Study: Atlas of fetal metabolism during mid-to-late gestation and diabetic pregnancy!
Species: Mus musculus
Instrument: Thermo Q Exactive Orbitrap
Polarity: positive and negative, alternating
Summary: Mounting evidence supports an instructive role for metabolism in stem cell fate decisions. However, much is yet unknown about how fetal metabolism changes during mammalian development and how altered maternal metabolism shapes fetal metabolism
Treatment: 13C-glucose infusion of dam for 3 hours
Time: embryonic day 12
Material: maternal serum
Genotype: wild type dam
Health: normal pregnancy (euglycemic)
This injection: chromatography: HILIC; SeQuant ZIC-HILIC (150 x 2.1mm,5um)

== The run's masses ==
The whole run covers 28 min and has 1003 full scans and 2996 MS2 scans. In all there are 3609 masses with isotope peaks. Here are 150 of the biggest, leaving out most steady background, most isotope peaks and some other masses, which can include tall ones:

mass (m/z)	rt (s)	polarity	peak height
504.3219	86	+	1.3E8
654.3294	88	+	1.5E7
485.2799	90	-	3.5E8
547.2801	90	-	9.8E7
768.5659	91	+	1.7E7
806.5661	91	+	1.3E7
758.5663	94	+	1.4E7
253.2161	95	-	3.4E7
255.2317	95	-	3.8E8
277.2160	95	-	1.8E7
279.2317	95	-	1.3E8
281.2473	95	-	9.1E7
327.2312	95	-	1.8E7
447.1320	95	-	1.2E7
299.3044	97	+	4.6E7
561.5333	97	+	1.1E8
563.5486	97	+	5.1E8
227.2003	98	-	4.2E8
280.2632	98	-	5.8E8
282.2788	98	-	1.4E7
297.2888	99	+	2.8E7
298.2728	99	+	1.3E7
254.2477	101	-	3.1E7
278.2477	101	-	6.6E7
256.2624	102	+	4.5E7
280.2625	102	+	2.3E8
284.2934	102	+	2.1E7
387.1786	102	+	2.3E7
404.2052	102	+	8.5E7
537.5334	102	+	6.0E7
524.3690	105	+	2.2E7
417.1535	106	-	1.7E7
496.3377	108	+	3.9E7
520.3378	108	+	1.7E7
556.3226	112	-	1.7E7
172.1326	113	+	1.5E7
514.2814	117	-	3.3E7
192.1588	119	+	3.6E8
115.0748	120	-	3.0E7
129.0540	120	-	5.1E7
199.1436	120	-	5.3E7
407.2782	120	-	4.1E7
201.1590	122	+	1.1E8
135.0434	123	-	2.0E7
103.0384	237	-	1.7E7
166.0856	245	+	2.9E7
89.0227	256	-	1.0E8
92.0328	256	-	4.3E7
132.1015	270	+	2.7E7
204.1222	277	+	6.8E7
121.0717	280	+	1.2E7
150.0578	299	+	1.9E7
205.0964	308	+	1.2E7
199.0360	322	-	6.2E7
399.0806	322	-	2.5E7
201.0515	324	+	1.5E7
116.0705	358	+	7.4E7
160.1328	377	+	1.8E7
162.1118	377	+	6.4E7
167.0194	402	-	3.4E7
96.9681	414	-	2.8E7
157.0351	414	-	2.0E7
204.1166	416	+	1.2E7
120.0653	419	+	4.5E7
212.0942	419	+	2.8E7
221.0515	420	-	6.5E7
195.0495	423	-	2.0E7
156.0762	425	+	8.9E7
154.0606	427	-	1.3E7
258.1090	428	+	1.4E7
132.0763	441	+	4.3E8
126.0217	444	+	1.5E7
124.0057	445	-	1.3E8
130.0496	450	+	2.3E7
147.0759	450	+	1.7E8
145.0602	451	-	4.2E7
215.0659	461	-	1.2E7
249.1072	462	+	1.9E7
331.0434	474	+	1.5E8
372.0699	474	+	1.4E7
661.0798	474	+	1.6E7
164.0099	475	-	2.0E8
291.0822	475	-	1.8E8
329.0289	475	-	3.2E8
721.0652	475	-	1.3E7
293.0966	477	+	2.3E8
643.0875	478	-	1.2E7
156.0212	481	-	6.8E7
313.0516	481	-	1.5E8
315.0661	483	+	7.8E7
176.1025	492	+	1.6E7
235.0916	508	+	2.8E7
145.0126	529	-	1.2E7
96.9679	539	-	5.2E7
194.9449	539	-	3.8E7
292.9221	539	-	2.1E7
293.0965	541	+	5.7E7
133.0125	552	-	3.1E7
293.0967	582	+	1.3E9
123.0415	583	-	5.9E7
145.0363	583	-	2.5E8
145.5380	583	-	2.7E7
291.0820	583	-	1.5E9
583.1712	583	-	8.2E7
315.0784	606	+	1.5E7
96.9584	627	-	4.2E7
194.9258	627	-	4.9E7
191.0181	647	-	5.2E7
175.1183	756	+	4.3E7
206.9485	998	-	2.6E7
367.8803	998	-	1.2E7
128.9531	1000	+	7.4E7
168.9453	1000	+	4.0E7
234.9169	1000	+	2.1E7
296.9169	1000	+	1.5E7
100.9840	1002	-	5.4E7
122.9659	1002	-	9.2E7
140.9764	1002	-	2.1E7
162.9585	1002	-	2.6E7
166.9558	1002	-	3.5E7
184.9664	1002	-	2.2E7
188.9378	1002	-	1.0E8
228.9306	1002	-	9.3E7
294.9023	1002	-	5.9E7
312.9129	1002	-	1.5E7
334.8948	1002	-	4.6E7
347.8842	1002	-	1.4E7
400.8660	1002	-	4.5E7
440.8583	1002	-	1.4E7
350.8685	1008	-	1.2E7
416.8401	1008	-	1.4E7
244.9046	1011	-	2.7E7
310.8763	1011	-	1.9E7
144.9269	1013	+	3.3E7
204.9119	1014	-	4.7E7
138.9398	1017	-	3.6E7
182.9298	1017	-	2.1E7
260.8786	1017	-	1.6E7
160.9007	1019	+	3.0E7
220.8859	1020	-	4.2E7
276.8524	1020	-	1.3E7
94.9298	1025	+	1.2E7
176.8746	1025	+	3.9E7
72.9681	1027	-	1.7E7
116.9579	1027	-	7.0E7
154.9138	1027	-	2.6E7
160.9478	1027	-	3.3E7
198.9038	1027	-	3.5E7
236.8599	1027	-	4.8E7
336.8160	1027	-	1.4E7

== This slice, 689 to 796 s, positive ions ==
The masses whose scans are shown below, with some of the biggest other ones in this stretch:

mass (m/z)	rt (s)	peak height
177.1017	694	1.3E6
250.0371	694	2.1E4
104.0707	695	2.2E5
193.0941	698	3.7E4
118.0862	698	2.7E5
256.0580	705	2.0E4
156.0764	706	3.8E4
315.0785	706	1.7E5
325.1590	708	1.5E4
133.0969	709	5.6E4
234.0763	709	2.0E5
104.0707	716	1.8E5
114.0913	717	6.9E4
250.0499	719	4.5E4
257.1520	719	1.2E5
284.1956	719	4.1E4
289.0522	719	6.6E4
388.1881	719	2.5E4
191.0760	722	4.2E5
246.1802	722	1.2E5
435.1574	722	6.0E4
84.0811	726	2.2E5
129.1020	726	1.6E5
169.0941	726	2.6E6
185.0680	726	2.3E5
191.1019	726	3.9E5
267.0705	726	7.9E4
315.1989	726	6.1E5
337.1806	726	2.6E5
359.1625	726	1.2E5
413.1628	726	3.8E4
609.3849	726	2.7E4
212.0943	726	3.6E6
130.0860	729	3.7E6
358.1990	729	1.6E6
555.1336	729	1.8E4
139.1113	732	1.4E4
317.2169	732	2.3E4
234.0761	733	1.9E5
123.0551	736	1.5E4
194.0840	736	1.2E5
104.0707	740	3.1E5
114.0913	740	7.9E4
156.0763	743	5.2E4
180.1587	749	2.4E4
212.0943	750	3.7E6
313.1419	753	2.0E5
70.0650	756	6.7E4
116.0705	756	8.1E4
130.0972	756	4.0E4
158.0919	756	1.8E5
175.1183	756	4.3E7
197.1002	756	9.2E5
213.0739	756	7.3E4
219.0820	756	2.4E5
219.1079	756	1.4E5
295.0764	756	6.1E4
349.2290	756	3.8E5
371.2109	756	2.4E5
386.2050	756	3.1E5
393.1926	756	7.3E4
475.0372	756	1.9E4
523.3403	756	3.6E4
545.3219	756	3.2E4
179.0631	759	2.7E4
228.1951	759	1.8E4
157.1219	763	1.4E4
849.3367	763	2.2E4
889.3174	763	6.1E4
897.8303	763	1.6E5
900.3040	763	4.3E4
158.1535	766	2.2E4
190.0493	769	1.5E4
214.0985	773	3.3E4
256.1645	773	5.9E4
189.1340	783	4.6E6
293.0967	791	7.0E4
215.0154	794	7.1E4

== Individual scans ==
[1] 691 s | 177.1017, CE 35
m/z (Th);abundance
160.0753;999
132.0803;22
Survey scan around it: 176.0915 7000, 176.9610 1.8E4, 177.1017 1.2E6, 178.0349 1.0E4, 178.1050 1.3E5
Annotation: Likely formula C10H12N2O ([M+H]+, ion C10H13N2O+).
Peaks: 160.0753 C10H10NO+ loss of NH3

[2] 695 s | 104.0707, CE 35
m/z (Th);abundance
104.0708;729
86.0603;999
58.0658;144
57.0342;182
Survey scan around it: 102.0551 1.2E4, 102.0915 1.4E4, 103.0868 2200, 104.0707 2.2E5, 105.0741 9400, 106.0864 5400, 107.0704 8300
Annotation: Tentatively 3-aminoisobutanoic acid, CC(CN)C(=O)O (C4H9NO2, [M+H]+).
Peaks: 104.0708 C4H10NO2+ (precursor); 86.0603 C4H8NO+ loss of H2O; 58.0658 C3H8N+ loss of CH2O2; 57.0342 C3H5O+ loss of CH5NO
Candidates for C4H9NO2 [M+H]+, with the chance of each: 3-aminoisobutanoic acid, CC(CN)C(=O)O, p=0.62; something else, p=0.38

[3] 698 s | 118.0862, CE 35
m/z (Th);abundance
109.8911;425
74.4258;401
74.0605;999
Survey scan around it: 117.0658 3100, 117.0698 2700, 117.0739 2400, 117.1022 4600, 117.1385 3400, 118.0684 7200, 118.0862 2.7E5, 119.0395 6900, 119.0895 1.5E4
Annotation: Ion formula C5H12NO2+; adduct and structure open. This scan alone may not settle the call.
Peaks: 74.0605 C3H8NO+ loss of C2H4O

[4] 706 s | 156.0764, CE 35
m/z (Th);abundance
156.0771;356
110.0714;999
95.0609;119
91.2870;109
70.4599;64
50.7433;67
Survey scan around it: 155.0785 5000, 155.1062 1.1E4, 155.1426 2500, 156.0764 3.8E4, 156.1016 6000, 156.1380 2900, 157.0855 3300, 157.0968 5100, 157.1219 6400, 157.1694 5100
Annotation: Best structure, with high confidence: histidine, NC(Cc1c[nH]cn1)C(=O)O (C6H9N3O2, [M+H]+). Likely class: Carboxylic acids and derivatives.
Peaks: 156.0771 C6H10N3O2+ (precursor); 110.0714 C5H8N3+ histidine immonium; 95.0609 C5H7N2+ loss of CH3NO2
Candidates for C6H9N3O2 [M+H]+, with the chance of each: histidine, NC(Cc1c[nH]cn1)C(=O)O, p=0.95; something else, p=0.05

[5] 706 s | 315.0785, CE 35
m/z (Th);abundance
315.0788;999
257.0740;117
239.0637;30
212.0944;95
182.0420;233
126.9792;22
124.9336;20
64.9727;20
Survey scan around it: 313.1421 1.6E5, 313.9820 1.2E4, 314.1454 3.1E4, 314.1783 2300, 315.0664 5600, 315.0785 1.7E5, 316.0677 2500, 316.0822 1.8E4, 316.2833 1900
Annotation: Tentatively EDTA, O=C(O)CN(CCN(CC(=O)O)CC(=O)O)CC(=O)O (C10H16N2O8, [M+Na]+).
Peaks: 315.0788 C10H16N2NaO8+ (precursor); 257.0740 C8H14N2NaO6+ loss of C2H2O2; 239.0637 C8H12N2NaO5+ loss of C2H4O3; 182.0420 C6H9NNaO4+ loss of C4H7NO4
Candidates for C10H16N2O8 [M+Na]+, with the chance of each: EDTA, O=C(O)CN(CCN(CC(=O)O)CC(=O)O)CC(=O)O, p=0.53; C=C(OO)N(CCN(CC(=O)O)CC(=O)O)C(=C)OO, p=0.04; something else, p=0.43

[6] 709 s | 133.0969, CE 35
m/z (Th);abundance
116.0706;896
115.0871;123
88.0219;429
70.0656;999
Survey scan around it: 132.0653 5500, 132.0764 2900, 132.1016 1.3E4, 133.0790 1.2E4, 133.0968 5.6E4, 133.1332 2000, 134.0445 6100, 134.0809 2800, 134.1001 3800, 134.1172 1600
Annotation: [M+H]+ of C5H12N2O2, probably Ornithine, NCCCC(N)C(=O)O. Likely class: Carboxylic acids and derivatives.
Peaks: 116.0706 C5H10NO2+ loss of NH3; 115.0871 C5H11N2O+ loss of H2O; 70.0656 C4H8N+ loss of CH5NO2
Candidates for C5H12N2O2 [M+H]+, with the chance of each: Ornithine, NCCCC(N)C(=O)O, p=0.81; something else, p=0.19

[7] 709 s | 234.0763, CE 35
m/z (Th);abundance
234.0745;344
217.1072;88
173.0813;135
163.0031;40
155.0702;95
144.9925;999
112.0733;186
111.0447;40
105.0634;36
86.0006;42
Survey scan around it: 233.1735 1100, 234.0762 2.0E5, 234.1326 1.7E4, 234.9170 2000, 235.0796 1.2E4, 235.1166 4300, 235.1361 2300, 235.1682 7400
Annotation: Tentatively C[N+](C)(CCO)CCCS(=O)(=O)[O-] (C7H17NO4S, [M+Na]+).
Peaks: 234.0745 C7H17NNaO4S+ (precursor); 144.9925 C3H6NaO3S+ loss of C4H11NO; 112.0733 C4H11NNaO+ loss of C3H6O3S; 111.0447 C6H7O2+
Candidates for C7H17NO4S [M+Na]+, with the chance of each: C[N+](C)(CCO)CCCS(=O)(=O)[O-], p=0.59; something else, p=0.41

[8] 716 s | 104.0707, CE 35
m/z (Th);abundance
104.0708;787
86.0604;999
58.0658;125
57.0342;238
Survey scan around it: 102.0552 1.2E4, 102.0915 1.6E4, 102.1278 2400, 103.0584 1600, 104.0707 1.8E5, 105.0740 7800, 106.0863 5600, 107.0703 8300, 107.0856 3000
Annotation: Tentatively 3-aminoisobutanoic acid, CC(CN)C(=O)O (C4H9NO2, [M+H]+).
Peaks: 104.0708 C4H10NO2+ (precursor); 86.0604 C4H8NO+ loss of H2O; 58.0658 C3H8N+ loss of CH2O2; 57.0342 C3H5O+ loss of CH5NO
Candidates for C4H9NO2 [M+H]+, with the chance of each: 3-aminoisobutanoic acid, CC(CN)C(=O)O, p=0.62; something else, p=0.38

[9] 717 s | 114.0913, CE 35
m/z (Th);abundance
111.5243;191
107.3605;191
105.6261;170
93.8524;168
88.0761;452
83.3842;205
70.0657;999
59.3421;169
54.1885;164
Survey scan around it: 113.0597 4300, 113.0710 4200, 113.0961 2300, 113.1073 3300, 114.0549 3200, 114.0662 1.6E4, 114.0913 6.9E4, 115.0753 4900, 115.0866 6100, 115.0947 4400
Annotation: Likely formula C6H11NO ([M+H]+, ion C6H12NO+).
Peaks: 88.0761 C4H10NO+ loss of C2H2; 70.0657 C4H8N+ loss of C2H4O
Candidates for C6H13NO2 [M+H-H2O]+, with the chance of each: 4-(2-Hydroxyethyl)morpholine, OCCN1CCOCC1, p=0.16; something else, p=0.84

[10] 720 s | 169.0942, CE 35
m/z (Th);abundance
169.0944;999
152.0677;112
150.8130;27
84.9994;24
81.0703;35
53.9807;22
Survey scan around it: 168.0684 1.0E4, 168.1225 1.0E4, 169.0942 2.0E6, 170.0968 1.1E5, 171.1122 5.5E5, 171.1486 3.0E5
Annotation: Ion formula C6H14N2NaO2+; adduct and structure open. This scan alone may not settle the call.
Peaks: 169.0944 C6H14N2NaO2+ (precursor); 152.0677 C6H11NNaO2+ loss of NH3; 81.0703 C6H9+

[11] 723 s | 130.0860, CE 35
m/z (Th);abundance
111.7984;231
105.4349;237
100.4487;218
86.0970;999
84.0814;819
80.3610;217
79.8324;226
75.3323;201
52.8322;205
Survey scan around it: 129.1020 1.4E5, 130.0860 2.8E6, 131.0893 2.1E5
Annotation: Likely formula C6H11NO2 ([M+H]+, ion C6H12NO2+).
Peaks: 86.0970 C5H12N+ loss of CO2; 84.0814 C5H10N+ loss of CH2O2

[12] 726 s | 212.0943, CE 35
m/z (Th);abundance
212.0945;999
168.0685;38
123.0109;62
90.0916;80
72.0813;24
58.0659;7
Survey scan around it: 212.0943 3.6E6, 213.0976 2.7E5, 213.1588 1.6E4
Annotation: Ion formula C7H18NO4S+; adduct and structure open. Likely class: Organic sulfonic acids and derivatives.
Peaks: 212.0945 C7H18NO4S+ (precursor); 168.0685 C5H14NO3S+ loss of C2H4O; 123.0109 C3H7O3S+ loss of C4H11NO; 90.0916 C4H12NO+ loss of C3H6O3S; 72.0813 C4H10N+ loss of C3H8O4S; 58.0659 C3H8N+ loss of C4H10O4S

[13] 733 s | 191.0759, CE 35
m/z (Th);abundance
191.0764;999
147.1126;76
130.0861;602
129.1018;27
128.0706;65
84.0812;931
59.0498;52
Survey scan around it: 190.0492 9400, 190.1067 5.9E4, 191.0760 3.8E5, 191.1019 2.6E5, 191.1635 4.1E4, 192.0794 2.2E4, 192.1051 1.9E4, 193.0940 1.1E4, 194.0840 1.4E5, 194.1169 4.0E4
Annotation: This mass peaks at the same time as that of scan 10, and together they fit one molecule, C6H14N2O2, as [M+Na]+ there and [M+2Na-H]+ here. From this scan alone: By mass alone: 59.0498 C3H7O+.

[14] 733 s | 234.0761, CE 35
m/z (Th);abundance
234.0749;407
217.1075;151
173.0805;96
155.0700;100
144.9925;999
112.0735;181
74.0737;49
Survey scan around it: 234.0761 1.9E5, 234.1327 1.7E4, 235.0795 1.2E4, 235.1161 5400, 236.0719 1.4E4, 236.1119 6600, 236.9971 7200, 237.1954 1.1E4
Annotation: Tentatively C[N+](C)(CCO)CCCS(=O)(=O)[O-] (C7H17NO4S, [M+Na]+). Likely class: Organic sulfonic acids and derivatives.
Peaks: 234.0749 C7H17NNaO4S+ (precursor); 144.9925 C3H6NaO3S+ loss of C4H11NO; 112.0735 C4H11NNaO+ loss of C3H6O3S
Candidates for C7H17NO4S [M+Na]+, with the chance of each: C[N+](C)(CCO)CCCS(=O)(=O)[O-], p=0.59; something else, p=0.41

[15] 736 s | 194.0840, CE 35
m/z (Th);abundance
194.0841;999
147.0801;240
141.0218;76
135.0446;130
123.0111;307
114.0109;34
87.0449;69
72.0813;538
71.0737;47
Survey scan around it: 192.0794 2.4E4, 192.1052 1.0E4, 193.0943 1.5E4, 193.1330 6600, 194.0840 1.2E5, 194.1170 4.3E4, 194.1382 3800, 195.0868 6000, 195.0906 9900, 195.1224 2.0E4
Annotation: Tentative composition C7H16NO3S+.
Peaks: 194.0841 C7H16NO3S+ (precursor); 123.0111 C3H7O3S+ loss of C4H9N; 87.0449 C4H7O2+ loss of C3H9NOS; 72.0813 C4H10N+ loss of C3H6O3S

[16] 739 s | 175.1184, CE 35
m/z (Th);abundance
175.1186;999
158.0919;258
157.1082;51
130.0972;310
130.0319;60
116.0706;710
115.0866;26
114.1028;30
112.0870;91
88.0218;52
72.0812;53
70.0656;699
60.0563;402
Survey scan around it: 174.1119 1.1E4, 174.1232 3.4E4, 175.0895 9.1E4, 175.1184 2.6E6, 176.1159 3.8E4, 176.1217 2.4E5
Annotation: Neutral formula C6H14N4O2 ([M+H]+); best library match Arginine, SMILES N=C(N)NCCCC(N)C(=O)O. Class: Organic acids and derivatives / Carboxylic acids and derivatives.
Peaks: 175.1186 C6H15N4O2+ (precursor); 158.0919 C6H12N3O2+ loss of NH3; 157.1082 C6H13N4O+ loss of H2O; 130.0972 C5H12N3O+ loss of CH3NO; 116.0706 C5H10NO2+ (piece *CCCC(N)C(=O)O); 115.0866 C5H11N2O+ loss of CH4N2O; 114.1028 C5H12N3+ loss of CH3NO2; 112.0870 C5H10N3+ loss of CH5NO2; 72.0812 C4H10N+ loss of C2H5N3O2; 70.0656 C4H8N+ loss of C2H7N3O2

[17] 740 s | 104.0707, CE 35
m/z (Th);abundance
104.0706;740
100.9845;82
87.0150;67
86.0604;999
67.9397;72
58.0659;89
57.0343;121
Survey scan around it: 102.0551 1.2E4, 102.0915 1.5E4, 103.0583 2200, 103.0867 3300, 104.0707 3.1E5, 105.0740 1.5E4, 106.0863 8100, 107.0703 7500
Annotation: Tentatively 3-aminoisobutanoic acid, CC(CN)C(=O)O (C4H9NO2, [M+H]+).
Peaks: 104.0706 C4H10NO2+ (precursor); 86.0604 C4H8NO+ loss of H2O; 58.0659 C3H8N+ loss of CH2O2; 57.0343 C3H5O+ loss of CH5NO
Candidates for C4H9NO2 [M+H]+, with the chance of each: 3-aminoisobutanoic acid, CC(CN)C(=O)O, p=0.62; something else, p=0.38

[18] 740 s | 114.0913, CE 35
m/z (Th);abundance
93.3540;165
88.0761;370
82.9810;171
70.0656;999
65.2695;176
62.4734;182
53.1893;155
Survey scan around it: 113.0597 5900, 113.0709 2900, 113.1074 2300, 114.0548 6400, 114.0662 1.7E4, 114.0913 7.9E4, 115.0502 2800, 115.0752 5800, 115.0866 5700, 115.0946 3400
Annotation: Likely formula C6H11NO ([M+H]+, ion C6H12NO+).
Peaks: 88.0761 C4H10NO+ loss of C2H2; 70.0656 C4H8N+ loss of C2H4O
Candidates for C6H11NO [M+H]+, with the chance of each: 2,4,5-trimethyl-2,5-dihydro-1,3-oxazole, CC1=NC(C)OC1C, p=0.26; something else, p=0.74

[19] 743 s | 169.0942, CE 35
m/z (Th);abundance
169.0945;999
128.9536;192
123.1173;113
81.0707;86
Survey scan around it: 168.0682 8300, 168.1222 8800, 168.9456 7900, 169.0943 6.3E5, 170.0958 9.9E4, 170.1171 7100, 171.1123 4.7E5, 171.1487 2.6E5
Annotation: Tentative composition C6H14N2NaO2+. This scan alone may not settle the call.

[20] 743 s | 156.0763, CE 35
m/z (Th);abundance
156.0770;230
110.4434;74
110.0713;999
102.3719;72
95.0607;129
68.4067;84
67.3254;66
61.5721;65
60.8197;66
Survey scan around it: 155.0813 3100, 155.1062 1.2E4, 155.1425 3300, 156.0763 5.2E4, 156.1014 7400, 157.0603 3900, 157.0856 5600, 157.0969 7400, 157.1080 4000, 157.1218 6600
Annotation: Best structure, with high confidence: histidine, NC(Cc1c[nH]cn1)C(=O)O (C6H9N3O2, [M+H]+). Likely class: Carboxylic acids and derivatives.
Peaks: 156.0770 C6H10N3O2+ (precursor); 110.0713 C5H8N3+ histidine immonium; 95.0607 C5H7N2+ loss of CH3NO2
Candidates for C6H9N3O2 [M+H]+, with the chance of each: histidine, NC(Cc1c[nH]cn1)C(=O)O, p=0.95; something else, p=0.05

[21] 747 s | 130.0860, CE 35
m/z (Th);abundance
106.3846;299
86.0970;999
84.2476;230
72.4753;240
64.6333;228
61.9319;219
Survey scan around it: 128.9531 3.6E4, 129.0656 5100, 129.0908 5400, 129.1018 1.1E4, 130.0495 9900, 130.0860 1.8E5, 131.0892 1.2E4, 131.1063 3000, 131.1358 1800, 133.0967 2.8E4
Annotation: Ion formula C6H12NO2+; adduct and structure open. This scan alone may not settle the call. Some main peaks are unassigned, so the spectrum may be mixed.

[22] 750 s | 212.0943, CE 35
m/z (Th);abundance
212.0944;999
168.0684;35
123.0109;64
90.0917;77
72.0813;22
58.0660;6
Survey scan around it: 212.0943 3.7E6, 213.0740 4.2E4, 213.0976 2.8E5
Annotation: Ion formula C7H18NO4S+; adduct and structure open.
Peaks: 212.0944 C7H18NO4S+ (precursor); 168.0684 C5H14NO3S+ loss of C2H4O; 123.0109 C3H7O3S+ loss of C4H11NO; 90.0917 C4H12NO+ loss of C3H6O3S; 72.0813 C4H10N+ loss of C3H8O4S; 58.0660 C3H8N+ loss of C4H10O4S

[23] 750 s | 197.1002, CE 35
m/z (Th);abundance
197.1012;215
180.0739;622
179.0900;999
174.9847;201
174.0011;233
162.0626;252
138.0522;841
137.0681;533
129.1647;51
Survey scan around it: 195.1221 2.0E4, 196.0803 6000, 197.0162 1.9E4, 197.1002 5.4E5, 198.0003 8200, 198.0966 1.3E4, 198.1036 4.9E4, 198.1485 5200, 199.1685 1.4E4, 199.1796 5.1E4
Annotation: Elutes with scan 16, and the two masses fit one molecule, C6H14N4O2, as [M+H]+ there and [M+Na]+ here. [M+Na]+ of Arginine (C6H14N4O2); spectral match. OC(=O)C(N)CCCNC(=N)N. (Organic acids and derivatives / Carboxylic acids and derivatives).
Peaks: 197.1012 C6H14N4NaO2+ (precursor); 180.0739 C6H11N3NaO2+ loss of NH3; 179.0900 C6H12N4NaO+ loss of H2O; 138.0522 C5H9NNaO2+ loss of CH5N3; 137.0681 C5H10N2NaO+ loss of CH4N2O

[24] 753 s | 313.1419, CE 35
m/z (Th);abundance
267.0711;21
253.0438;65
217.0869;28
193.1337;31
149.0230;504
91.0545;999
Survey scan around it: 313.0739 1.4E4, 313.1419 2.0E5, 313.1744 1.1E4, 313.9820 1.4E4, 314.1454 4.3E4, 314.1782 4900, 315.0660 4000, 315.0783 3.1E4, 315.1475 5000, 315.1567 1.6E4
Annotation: [M+H]+ of C19H20O4; probably Benzyl butyl phthalate, CCCCOC(=O)c1ccccc1C(=O)OCc1ccccc1 or a near isomer. Likely class: Benzene and substituted derivatives.
Peaks: 149.0230 C8H5O3+ loss of C11H16O; 91.0545 C7H7+

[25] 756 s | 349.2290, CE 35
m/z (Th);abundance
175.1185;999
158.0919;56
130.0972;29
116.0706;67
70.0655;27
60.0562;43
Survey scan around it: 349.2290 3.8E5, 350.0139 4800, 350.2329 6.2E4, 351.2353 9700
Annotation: This mass peaks at the same time as that of scan 16, and together they fit one molecule, C6H14N4O2, as [M+H]+ there and [2M+H]+ here. That would make the ion C12H29N8O4+.
Peaks: 175.1185 C6H15N4O2+ loss of C6H14N4O2; 158.0919 C6H12N3O2+ loss of C6H17N5O2; 116.0706 C5H10NO2+

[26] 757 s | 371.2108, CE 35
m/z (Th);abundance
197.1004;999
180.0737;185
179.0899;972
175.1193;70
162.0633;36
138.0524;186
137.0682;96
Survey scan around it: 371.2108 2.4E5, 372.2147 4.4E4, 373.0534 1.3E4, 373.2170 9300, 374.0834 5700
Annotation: This mass peaks at the same time as that of scan 16, and the two masses fit one molecule, C6H14N4O2, as [M+H]+ there and [2M+Na]+ here. The ion is then C12H28N8NaO4+.
Peaks: 179.0899 C6H12N4NaO+ loss of C6H16N4O3; 175.1193 C6H15N4O2+ loss of C6H13N4NaO2; 137.0682 C5H10N2NaO+

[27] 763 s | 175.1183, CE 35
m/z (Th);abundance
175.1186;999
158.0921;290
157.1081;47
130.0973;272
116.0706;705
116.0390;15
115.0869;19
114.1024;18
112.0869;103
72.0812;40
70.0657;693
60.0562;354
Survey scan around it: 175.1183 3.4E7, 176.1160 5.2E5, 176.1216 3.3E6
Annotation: [M+H]+, C6H14N4O2, C(CNC(=N)N)CC(N)C(=O)O, Arginine [level 2].
Peaks: 175.1186 C6H15N4O2+ (precursor); 158.0921 C6H12N3O2+ loss of NH3; 157.1081 C6H13N4O+ loss of H2O; 130.0973 C5H12N3O+ loss of CH3NO; 116.0706 C5H10NO2+ (piece *CCCC(N)C(=O)O); 115.0869 C5H11N2O+ loss of CH4N2O; 114.1024 C5H12N3+ loss of CH3NO2; 112.0869 C5H10N3+ loss of CH5NO2; 72.0812 C4H10N+ loss of C2H5N3O2; 70.0657 C4H8N+ loss of C2H7N3O2

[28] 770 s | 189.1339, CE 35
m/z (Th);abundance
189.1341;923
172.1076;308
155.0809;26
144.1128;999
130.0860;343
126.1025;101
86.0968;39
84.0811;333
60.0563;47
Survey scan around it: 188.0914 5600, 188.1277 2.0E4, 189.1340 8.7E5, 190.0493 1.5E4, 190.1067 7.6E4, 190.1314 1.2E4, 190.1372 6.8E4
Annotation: [M+H]+, C7H16N4O2, N=C(N)NCCCCC(N)C(=O)O, Homoarginine [level 2]. Compound class: Carboxylic acids and derivatives.
Peaks: 189.1341 C7H17N4O2+ (precursor); 172.1076 C7H14N3O2+ loss of NH3; 144.1128 C6H14N3O+ loss of CH3NO; 130.0860 C6H12NO2+ (piece *CCCCC(N)C(=O)O); 126.1025 C6H12N3+ loss of CH5NO2; 86.0968 C5H12N+ loss of C2H5N3O2; 84.0811 C5H10N+ loss of C2H7N3O2

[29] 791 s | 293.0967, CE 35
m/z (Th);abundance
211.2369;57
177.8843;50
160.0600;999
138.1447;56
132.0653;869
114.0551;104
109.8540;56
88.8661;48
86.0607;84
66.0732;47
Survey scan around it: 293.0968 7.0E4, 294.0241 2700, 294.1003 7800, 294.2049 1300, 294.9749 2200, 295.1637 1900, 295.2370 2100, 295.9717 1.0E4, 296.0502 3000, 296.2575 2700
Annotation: [M+H]+ of C10H16N2O8; probably EDTA, O=C(O)CN(CCN(CC(=O)O)CC(=O)O)CC(=O)O or a near isomer. Likely class: Carboxylic acids and derivatives.
Peaks: 160.0600 C6H10NO4+ loss of C4H7NO4; 132.0653 C5H10NO3+ loss of C5H7NO5; 114.0551 C5H8NO2+ loss of C5H9NO6; 86.0607 C4H8NO+
Candidates for C10H16N2O8 [M+H]+, with the chance of each: EDTA, O=C(O)CN(CCN(CC(=O)O)CC(=O)O)CC(=O)O, p=0.46; something else, p=0.54

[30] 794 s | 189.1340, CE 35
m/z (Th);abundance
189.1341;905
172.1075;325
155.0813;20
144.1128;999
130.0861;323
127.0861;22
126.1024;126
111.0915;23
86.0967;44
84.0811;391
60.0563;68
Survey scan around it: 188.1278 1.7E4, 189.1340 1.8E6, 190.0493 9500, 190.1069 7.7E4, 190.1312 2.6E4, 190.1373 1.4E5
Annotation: Putatively Homoarginine (C7H16N4O2, [M+H]+): N=C(N)NCCCCC(N)C(=O)O.
Peaks: 189.1341 C7H17N4O2+ (precursor); 172.1075 C7H14N3O2+ loss of NH3; 144.1128 C6H14N3O+ loss of CH3NO; 130.0861 C6H12NO2+ (piece *CCCCC(N)C(=O)O); 127.0861 C6H11N2O+ loss of CH6N2O; 126.1024 C6H12N3+ loss of CH5NO2; 111.0915 C6H11N2+ loss of CH6N2O2; 86.0967 C5H12N+ loss of C2H5N3O2; 84.0811 C5H10N+ loss of C2H7N3O2

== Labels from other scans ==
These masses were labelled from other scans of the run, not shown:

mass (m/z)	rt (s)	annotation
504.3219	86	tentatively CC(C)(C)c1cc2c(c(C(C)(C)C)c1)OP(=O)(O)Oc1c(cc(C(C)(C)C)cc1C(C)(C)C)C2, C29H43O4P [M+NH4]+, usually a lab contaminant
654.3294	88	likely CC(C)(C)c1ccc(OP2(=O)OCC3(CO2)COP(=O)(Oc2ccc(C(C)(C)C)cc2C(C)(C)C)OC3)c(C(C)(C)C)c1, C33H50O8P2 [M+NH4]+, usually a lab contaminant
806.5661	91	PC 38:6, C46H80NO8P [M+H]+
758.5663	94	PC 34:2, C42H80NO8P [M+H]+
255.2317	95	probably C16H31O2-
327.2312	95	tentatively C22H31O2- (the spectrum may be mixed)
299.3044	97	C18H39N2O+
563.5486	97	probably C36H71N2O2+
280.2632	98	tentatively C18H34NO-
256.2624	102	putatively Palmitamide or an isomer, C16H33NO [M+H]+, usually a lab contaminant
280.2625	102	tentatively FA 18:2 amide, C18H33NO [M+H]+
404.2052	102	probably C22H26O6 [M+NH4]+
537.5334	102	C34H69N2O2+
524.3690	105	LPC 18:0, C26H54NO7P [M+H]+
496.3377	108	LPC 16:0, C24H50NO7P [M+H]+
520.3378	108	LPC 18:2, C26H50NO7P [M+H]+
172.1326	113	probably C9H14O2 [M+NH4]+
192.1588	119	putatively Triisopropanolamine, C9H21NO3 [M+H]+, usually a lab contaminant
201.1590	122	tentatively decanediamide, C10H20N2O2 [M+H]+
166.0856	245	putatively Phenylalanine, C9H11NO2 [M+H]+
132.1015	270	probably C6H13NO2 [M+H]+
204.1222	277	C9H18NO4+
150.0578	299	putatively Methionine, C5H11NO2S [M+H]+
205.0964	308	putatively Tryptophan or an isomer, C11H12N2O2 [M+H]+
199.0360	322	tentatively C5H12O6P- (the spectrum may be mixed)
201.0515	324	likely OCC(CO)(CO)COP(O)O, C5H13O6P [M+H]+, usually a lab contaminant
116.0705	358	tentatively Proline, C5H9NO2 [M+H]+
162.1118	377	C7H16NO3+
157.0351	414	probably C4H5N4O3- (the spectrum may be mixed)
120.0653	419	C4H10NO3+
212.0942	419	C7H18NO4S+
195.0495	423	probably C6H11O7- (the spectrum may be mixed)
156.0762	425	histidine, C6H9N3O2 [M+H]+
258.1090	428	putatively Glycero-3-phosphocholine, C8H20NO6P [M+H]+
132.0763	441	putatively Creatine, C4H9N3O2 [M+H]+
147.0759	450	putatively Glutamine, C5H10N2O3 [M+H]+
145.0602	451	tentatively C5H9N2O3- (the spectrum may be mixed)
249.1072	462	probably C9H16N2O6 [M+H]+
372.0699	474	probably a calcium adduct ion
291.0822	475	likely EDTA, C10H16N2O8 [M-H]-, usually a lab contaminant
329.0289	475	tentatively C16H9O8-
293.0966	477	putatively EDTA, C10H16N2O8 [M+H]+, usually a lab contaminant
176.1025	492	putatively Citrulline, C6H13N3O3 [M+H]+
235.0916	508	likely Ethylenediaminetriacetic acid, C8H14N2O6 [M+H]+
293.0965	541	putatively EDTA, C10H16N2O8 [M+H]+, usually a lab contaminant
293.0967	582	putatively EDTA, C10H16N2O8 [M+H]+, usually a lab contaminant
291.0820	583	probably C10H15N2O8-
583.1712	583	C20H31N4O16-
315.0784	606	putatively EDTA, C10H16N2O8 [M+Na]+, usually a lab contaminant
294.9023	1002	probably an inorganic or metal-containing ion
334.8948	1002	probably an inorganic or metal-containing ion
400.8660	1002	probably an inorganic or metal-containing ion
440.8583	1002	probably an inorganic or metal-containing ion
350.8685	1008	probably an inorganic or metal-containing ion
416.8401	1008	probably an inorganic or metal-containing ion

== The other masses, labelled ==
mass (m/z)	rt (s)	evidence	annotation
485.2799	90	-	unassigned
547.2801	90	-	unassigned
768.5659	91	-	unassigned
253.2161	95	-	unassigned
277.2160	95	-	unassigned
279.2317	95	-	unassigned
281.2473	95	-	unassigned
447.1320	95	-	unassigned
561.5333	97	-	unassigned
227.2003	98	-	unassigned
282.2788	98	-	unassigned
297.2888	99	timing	probably [M+NH4]+ of the molecule that gives 280.2625 (tentatively FA 18:2 amide)
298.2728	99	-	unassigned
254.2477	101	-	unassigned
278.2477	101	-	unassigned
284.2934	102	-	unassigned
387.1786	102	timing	probably [M+H]+ of the molecule that gives 404.2052 (C22H26O6)
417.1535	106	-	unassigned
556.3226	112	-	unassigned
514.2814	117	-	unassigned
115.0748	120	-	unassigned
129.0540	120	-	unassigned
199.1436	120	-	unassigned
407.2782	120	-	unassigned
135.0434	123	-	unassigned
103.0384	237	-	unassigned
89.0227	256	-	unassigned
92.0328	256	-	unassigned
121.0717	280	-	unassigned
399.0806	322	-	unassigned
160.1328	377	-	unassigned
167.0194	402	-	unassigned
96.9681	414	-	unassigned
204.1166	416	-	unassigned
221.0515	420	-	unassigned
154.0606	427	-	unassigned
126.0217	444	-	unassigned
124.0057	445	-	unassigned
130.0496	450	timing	probably [M+H-NH3]+ of the molecule that gives 147.0759 (putatively Glutamine)
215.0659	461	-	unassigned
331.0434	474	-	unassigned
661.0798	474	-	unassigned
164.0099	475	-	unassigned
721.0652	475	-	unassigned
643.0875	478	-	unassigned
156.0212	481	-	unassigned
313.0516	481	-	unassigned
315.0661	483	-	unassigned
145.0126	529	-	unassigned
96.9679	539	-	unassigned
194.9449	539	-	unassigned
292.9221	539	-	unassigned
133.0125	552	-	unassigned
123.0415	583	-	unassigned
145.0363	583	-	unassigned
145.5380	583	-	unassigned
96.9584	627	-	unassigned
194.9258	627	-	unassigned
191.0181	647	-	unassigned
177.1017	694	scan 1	probably C10H12N2O [M+H]+
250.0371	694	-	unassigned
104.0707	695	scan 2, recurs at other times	tentatively 3-aminoisobutanoic acid, C4H9NO2 [M+H]+ (perhaps background, or a peak's tail)
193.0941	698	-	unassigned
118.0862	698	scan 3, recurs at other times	probably C5H12NO2+ (perhaps background, or a peak's tail)
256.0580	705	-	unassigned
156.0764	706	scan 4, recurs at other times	histidine, C6H9N3O2 [M+H]+ (perhaps background, or a peak's tail)
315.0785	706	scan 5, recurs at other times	tentatively EDTA, C10H16N2O8 [M+Na]+, usually a lab contaminant (perhaps background, or a peak's tail)
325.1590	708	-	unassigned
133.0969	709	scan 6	likely Ornithine, C5H12N2O2 [M+H]+
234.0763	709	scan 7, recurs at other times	tentatively C[N+](C)(CCO)CCCS(=O)(=O)[O-], C7H17NO4S [M+Na]+, usually a lab contaminant (perhaps background, or a peak's tail)
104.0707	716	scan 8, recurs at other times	tentatively 3-aminoisobutanoic acid, C4H9NO2 [M+H]+ (perhaps background, or a peak's tail)
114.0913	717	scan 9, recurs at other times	probably C6H11NO [M+H]+ (perhaps background, or a peak's tail)
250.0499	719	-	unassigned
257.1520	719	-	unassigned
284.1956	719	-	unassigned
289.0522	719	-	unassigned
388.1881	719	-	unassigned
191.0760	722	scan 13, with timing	probably [M+2Na-H]+ of the molecule that gives 169.0941 (C6H14N2O2)
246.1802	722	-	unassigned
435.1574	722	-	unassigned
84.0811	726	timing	probably an in-source fragment of the molecule that gives 130.0860 (C6H11NO2)
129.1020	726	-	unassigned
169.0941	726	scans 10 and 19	probably C6H14N2NaO2+, which with 185.0680, 191.0760 and 315.1989 fits [M+Na]+ of C6H14N2O2
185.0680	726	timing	probably [M+K]+ of the molecule that gives 169.0941 (C6H14N2O2)
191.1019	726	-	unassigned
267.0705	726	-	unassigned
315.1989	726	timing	probably [2M+Na]+ of the molecule that gives 169.0941 (C6H14N2O2)
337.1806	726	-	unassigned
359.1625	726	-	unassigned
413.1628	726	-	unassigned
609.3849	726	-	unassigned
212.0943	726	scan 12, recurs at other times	C7H18NO4S+ (perhaps background, or a peak's tail)
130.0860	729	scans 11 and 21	probably C6H11NO2 [M+H]+
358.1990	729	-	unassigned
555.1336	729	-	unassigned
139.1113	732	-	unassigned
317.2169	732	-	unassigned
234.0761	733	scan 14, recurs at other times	tentatively C[N+](C)(CCO)CCCS(=O)(=O)[O-], C7H17NO4S [M+Na]+, usually a lab contaminant (perhaps background, or a peak's tail)
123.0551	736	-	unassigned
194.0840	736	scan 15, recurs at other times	tentatively C7H16NO3S+ (perhaps background, or a peak's tail)
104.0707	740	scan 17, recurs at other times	tentatively 3-aminoisobutanoic acid, C4H9NO2 [M+H]+ (perhaps background, or a peak's tail)
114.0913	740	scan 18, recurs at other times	probably C6H11NO [M+H]+ (perhaps background, or a peak's tail)
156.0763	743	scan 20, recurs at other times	histidine, C6H9N3O2 [M+H]+ (perhaps background, or a peak's tail)
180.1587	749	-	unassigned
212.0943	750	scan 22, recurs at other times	C7H18NO4S+ (perhaps background, or a peak's tail)
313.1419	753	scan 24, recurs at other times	likely Benzyl butyl phthalate or an isomer, C19H20O4 [M+H]+, usually a lab contaminant (perhaps background, or a peak's tail)
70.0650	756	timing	probably an in-source fragment of the molecule that gives 175.1183 (putatively Arginine)
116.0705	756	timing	probably an in-source fragment of the molecule that gives 175.1183 (putatively Arginine)
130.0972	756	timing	probably an in-source fragment of the molecule that gives 175.1183 (putatively Arginine)
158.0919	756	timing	probably [M+H-NH3]+ of the molecule that gives 175.1183 (putatively Arginine)
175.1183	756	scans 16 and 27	putatively Arginine, C6H14N4O2 [M+H]+
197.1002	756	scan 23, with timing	probably [M+Na]+ of the molecule that gives 175.1183 (putatively Arginine)
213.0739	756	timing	probably [M+K]+ of the molecule that gives 175.1183 (putatively Arginine)
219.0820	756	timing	probably [M+2Na-H]+ of the molecule that gives 175.1183 (putatively Arginine)
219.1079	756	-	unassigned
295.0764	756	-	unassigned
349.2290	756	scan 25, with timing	probably [2M+H]+ of the molecule that gives 175.1183 (putatively Arginine)
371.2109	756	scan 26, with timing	probably [2M+Na]+ of the molecule that gives 175.1183 (putatively Arginine)
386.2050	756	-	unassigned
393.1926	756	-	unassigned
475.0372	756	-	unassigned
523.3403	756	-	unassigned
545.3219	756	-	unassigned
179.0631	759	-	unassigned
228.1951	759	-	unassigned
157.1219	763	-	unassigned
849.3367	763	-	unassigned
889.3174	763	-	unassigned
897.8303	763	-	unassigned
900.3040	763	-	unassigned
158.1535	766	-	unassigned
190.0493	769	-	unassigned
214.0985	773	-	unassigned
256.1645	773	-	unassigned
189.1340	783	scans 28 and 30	putatively Homoarginine, C7H16N4O2 [M+H]+
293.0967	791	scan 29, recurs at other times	likely EDTA or an isomer, C10H16N2O8 [M+H]+, usually a lab contaminant (perhaps background, or a peak's tail)
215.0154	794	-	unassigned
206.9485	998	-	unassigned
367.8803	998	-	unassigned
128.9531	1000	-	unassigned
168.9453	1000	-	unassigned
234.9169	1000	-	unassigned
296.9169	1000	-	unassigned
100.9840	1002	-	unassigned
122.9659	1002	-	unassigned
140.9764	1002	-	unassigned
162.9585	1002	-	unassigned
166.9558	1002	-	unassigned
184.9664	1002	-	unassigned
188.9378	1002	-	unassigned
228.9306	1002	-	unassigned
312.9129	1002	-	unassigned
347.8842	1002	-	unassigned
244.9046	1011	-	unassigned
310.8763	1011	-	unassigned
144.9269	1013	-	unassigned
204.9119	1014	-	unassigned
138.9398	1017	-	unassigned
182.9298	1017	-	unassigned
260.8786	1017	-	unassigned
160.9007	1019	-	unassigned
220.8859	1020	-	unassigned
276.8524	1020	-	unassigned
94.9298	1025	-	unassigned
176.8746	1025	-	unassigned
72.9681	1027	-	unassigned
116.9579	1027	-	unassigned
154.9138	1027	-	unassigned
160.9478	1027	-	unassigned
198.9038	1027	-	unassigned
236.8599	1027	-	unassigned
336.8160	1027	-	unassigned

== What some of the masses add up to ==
- At 102 s, 2 masses probably come from one molecule, tentatively FA 18:2 amide (C18H33NO): 280.2625 [M+H]+ and 297.2888 [M+NH4]+.
- At 102 s, 2 masses probably come from one molecule, C22H26O6: 404.2052 [M+NH4]+ and 387.1786 [M+H]+.
- At 450 s, 2 masses probably come from one molecule, putatively Glutamine (C5H10N2O3): 147.0759 [M+H]+ and 130.0496 [M+H-NH3]+.
- At 726 s, 4 masses probably come from one molecule, C6H14N2O2: 169.0941 [M+Na]+, 185.0680 [M+K]+, 191.0760 [M+2Na-H]+ and 315.1989 [2M+Na]+.
- At 729 s, 2 masses probably come from one molecule, C6H11NO2: 130.0860 [M+H]+ and 84.0811 fragment.
- At 756 s, 10 masses probably come from one molecule, putatively Arginine (C6H14N4O2): 175.1183 [M+H]+, 197.1002 [M+Na]+, 213.0739 [M+K]+, 219.0820 [M+2Na-H]+, 349.2290 [2M+H]+, 371.2109 [2M+Na]+, 158.0919 [M+H-NH3]+, 70.0650 fragment, 116.0705 fragment and 130.0972 fragment.